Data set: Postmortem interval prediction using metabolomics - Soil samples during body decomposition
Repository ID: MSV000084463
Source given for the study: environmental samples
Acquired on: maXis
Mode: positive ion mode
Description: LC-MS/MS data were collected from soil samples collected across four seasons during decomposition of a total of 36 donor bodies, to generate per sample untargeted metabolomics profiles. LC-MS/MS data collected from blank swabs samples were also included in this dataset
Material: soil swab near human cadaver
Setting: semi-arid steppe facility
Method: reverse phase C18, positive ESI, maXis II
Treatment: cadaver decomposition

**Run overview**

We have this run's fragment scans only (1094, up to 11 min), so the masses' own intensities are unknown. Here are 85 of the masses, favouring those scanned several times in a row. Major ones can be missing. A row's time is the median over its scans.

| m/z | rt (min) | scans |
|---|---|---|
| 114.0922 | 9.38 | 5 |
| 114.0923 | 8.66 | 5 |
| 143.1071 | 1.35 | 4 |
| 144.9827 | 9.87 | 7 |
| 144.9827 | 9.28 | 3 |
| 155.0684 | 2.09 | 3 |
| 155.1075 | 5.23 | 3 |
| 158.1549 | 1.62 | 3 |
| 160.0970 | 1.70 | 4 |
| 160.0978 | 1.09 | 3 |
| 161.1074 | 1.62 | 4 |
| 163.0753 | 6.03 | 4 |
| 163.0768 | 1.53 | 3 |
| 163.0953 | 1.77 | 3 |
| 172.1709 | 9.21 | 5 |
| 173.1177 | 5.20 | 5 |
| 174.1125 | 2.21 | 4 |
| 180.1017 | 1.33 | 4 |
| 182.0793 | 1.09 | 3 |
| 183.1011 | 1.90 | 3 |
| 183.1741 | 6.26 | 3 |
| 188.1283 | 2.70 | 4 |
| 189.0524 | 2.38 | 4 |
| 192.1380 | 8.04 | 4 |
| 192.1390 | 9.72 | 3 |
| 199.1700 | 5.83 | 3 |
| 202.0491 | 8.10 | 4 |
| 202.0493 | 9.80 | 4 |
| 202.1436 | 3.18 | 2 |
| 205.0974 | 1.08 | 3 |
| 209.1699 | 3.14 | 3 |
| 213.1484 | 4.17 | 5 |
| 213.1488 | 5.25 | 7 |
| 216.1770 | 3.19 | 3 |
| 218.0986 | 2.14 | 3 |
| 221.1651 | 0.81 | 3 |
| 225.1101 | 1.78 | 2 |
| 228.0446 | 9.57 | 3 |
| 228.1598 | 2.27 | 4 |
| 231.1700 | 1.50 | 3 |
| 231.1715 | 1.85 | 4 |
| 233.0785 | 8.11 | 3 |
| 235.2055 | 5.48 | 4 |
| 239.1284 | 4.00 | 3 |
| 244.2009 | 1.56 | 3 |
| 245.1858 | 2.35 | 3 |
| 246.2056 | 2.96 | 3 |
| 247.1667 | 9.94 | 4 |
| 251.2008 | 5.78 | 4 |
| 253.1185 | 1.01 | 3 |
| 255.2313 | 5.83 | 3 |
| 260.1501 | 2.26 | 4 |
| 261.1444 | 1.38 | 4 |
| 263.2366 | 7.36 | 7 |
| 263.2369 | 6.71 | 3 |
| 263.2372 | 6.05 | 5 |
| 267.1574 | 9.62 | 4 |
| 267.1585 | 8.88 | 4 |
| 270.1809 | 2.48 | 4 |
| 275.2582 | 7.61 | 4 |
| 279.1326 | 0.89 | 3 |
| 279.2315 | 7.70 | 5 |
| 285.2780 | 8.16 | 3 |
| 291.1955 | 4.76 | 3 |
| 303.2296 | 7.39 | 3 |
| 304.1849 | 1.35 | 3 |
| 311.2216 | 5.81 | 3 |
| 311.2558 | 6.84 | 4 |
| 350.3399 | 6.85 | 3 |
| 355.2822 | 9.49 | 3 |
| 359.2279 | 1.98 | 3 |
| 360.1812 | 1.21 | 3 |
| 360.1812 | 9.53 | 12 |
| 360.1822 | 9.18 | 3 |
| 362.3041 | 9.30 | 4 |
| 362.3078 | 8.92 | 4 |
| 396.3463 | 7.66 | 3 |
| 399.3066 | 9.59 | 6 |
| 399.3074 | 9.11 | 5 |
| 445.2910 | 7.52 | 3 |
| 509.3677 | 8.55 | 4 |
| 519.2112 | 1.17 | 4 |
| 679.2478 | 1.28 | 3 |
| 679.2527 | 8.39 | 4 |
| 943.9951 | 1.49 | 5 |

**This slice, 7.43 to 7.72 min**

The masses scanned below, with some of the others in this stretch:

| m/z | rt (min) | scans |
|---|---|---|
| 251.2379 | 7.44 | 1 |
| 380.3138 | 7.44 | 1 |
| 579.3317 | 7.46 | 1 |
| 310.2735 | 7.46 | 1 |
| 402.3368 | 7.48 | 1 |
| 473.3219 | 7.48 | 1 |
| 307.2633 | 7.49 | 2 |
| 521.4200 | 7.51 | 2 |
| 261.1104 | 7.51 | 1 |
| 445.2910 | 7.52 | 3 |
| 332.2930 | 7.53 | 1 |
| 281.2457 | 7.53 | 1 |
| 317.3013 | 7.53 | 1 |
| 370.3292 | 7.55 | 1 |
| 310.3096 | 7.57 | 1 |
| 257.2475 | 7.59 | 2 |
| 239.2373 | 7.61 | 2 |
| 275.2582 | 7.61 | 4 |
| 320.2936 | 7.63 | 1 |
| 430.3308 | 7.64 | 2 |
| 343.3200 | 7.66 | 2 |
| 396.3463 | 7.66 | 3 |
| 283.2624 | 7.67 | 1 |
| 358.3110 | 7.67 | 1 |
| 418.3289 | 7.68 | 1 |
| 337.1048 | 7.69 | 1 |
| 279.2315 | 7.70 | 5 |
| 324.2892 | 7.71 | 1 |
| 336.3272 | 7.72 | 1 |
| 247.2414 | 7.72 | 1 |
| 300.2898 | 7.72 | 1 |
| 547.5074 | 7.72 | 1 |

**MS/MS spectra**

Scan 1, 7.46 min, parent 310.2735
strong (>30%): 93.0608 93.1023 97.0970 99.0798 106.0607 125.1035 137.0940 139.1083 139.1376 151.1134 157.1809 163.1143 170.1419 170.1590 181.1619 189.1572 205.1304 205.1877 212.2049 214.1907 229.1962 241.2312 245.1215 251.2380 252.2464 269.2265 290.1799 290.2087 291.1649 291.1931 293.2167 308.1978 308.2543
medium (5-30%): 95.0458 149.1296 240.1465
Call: Tentative composition C19H36NO2+.

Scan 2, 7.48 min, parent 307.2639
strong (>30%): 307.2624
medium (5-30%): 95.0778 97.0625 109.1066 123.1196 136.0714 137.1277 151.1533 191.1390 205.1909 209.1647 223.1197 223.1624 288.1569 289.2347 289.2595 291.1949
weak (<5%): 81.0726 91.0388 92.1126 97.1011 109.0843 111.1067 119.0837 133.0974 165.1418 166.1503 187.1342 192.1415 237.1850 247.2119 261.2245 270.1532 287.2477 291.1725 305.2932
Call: Tentative composition C20H35O2+. This scan alone may not settle the call.

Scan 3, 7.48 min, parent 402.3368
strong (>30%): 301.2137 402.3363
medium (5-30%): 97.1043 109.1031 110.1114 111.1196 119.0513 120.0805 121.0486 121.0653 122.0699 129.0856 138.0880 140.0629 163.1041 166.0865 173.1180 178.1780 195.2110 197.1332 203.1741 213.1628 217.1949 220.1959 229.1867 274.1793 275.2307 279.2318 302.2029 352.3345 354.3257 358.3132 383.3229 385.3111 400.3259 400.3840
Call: Tentative composition C26H44NO2+.

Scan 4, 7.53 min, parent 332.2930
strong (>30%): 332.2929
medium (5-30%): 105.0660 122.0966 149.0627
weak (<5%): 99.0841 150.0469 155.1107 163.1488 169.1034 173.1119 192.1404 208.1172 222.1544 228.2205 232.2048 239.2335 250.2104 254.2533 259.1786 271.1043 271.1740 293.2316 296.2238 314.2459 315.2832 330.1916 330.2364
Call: [M+H]+ of C22H37NO; a weak lead is phenylethylamide 331, CCCCCCCCCCCCCC(=O)NCCc1ccccc1 or something close to it.

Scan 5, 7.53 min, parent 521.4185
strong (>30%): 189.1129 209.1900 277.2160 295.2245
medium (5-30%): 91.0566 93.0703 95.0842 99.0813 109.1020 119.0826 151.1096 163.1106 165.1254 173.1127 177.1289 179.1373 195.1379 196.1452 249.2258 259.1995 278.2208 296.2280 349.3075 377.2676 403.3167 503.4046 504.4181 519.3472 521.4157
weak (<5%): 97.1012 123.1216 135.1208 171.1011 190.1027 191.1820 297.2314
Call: Tentative composition C32H57O5+. Confidence 0.54.
Annotated peaks:
  93.0703 C7H9+
  95.0842 C7H11+
  97.1012 C7H13+
  99.0813 C6H11O+
  109.1020 C8H13+
  163.1106 C11H15O+
  165.1254 C11H17O+
  171.1011 C9H15O3+
  177.1289 C12H17O+
  189.1129 C9H17O4+
  195.1379 C12H19O2+
  209.1900 C14H25O+
  277.2160 C18H29O2+
  295.2245 C18H31O3+
  349.3075 C23H41O2+
  377.2676 C23H37O4+
  403.3167 C26H43O3+
  503.4046 C32H55O4+
  521.4157 precursor

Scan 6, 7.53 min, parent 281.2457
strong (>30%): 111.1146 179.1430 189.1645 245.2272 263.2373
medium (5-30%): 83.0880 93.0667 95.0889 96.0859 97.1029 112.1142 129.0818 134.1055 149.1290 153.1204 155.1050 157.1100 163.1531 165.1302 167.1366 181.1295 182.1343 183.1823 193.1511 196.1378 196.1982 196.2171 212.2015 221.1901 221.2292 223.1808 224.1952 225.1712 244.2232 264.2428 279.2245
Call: Neutral losses: H2O to 263.2373, 2 H2O to 245.2272. No formula scored well. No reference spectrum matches.

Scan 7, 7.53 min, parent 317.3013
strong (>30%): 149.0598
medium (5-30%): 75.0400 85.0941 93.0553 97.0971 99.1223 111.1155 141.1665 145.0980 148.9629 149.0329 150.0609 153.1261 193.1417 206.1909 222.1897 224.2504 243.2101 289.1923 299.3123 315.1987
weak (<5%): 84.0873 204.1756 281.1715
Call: Tentative composition C19H41O3+. This scan alone may not settle the call.

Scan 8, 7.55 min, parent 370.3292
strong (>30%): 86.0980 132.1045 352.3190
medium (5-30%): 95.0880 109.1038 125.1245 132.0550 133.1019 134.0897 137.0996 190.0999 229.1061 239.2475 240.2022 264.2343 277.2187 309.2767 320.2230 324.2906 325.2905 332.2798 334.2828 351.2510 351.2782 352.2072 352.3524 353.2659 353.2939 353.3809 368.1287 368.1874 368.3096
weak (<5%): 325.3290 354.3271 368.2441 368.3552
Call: Neutral losses: H2O to 352.3190, C2H6O to 324.2906. Small ions: 86.0980 C5H12N+. Commonly read as 86.0980 (leucine or isoleucine immonium), though other structures fit. No formula scored well. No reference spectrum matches.

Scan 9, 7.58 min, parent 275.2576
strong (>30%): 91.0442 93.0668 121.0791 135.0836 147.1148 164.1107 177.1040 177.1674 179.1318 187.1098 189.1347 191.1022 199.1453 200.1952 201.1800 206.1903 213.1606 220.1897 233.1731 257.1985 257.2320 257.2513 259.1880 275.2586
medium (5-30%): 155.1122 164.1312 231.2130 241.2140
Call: Tentative composition C16H35O3+. This ion alone may not settle the call. Much of the strong signal is not assigned to this ion.

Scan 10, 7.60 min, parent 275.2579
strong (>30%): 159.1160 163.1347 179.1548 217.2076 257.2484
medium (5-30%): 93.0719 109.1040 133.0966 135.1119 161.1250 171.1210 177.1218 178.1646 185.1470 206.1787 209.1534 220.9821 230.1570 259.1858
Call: Tentative composition C16H35O3+. This ion alone may not settle the call. Much of the strong signal is not assigned to this ion.

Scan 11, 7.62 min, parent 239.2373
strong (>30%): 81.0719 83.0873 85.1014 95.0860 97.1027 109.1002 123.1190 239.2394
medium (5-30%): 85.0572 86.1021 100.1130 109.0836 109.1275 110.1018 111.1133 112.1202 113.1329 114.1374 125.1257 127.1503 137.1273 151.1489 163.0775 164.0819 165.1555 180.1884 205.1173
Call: Likely formula C16H32O2 ([M+H-H2O]+, ion C16H31O+). Confidence 0.85. Likely class: Fatty Acyls. This scan alone may not settle the call.
Candidates for C16H32O2 [M+H-H2O]+, with the chance of each:
  Palmitic acid, CCCCCCCCCCCCCCCC(=O)O (0.42)
  2,3-dimethyltetradecanoic acid, CCCCCCCCCCCC(C)C(C)C(=O)O (0.03)
  not listed (0.55)
Annotated peaks:
  83.0873 C6H11+
  85.1014 C6H13+
  95.0860 C7H11+
  97.1027 C7H13+
  109.1002 C8H13+
  113.1329 C8H17+
  151.1489 C11H19+
  239.2394 precursor

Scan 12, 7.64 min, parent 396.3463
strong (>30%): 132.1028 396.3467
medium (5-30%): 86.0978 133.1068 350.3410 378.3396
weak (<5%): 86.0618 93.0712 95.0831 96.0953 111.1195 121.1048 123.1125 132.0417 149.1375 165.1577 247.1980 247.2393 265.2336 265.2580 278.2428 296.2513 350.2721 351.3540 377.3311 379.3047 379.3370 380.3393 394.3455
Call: Tentative: FA 18:1 amide of leucine (C24H45NO3, [M+H]+). Belongs to N-acyl amide.
Annotated peaks:
  86.0978 C5H12N+
  132.1028 C6H14NO2+
  350.3410 C23H44NO+
  378.3396 C24H44NO2+
  396.3467 precursor

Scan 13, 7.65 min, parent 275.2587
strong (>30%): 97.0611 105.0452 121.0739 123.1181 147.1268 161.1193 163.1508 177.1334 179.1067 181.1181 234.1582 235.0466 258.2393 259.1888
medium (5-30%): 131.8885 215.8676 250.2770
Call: Tentative composition C16H35O3+. This ion alone may not settle the call. Much of the strong signal is not assigned to this ion.

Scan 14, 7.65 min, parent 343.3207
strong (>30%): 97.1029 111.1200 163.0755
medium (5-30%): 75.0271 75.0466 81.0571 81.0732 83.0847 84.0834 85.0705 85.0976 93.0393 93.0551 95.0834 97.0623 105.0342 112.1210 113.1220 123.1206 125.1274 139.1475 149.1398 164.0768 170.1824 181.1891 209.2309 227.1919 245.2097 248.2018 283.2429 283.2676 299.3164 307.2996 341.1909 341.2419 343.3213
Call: Tentative composition C21H43O3+.

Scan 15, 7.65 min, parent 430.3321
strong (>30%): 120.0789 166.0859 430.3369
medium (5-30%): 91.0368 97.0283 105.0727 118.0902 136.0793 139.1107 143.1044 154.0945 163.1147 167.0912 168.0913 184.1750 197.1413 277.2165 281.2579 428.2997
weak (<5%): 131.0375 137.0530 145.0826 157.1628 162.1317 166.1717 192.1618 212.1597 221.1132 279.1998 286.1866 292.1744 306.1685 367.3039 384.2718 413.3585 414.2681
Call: Tentative composition C27H44NO3+. Confidence 0.90.
Annotated peaks:
  97.0283 C5H5O2+
  139.1107 C9H15O+
  166.0859 C9H12NO2+
  277.2165 C18H29O2+

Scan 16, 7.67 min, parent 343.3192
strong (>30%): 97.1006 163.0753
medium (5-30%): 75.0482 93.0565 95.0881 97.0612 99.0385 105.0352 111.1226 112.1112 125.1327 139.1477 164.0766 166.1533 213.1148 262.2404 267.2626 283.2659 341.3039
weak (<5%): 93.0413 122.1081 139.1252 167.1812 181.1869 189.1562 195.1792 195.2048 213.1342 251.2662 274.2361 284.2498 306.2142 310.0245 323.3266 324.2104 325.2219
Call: Tentative composition C21H43O3+.

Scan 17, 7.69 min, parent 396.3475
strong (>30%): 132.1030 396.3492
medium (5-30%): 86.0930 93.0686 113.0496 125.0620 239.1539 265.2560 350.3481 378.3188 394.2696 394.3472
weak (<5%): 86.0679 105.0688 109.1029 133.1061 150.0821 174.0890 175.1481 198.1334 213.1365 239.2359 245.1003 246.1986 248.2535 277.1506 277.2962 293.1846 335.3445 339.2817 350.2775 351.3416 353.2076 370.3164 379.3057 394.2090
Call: Likely formula C24H45NO3 ([M+H]+, ion C24H46NO3+). Confidence 0.81. Likely class: Carboxylic acids and derivatives.
Annotated peaks:
  93.0686 C7H9+
  109.1029 C8H13+
  132.1030 C6H14NO2+
  175.1481 C13H19+
  396.3492 precursor

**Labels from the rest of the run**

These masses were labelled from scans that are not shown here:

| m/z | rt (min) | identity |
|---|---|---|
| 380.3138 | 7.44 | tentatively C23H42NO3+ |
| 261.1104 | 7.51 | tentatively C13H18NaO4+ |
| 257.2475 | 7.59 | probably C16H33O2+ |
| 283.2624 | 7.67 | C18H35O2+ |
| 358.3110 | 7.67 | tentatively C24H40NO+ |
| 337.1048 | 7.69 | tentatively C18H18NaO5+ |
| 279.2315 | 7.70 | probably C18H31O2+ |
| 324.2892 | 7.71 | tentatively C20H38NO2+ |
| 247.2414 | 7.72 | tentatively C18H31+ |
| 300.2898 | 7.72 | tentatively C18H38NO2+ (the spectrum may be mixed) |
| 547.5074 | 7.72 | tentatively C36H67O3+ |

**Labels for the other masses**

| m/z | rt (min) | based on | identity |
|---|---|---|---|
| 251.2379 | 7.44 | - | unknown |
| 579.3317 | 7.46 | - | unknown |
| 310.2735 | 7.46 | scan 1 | tentatively C19H36NO2+ |
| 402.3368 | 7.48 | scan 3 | tentatively C26H44NO2+ |
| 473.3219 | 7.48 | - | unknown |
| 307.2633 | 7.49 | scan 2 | tentatively C20H35O2+ |
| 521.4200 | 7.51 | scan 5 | tentatively C32H57O5+ |
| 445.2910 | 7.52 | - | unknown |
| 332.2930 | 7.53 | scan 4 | tentatively phenylethylamide 331 or an isomer, C22H37NO [M+H]+ |
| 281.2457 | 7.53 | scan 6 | unknown |
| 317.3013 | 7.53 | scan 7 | tentatively C19H41O3+ |
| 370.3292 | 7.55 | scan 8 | unknown |
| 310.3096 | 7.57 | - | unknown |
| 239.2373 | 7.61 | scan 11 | probably C16H32O2 [M+H-H2O]+ |
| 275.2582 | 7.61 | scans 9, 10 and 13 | tentatively C16H35O3+ (the spectrum may be mixed) |
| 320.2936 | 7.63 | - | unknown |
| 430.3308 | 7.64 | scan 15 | tentatively C27H44NO3+ |
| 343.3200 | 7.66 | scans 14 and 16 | tentatively C21H43O3+ |
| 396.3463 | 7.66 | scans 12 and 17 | tentatively FA 18:1 amide of leucine or an isomer, C24H45NO3 [M+H]+ |
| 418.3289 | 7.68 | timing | probably [M+Na]+ of the molecule that gives 396.3463 (tentatively FA 18:1 amide of leucine or an isomer) |
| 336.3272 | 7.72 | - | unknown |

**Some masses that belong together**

- At 7.66 min, 2 masses probably come from one molecule, tentatively FA 18:1 amide of leucine or an isomer (C24H45NO3): 396.3463 [M+H]+ and 418.3289 [M+Na]+.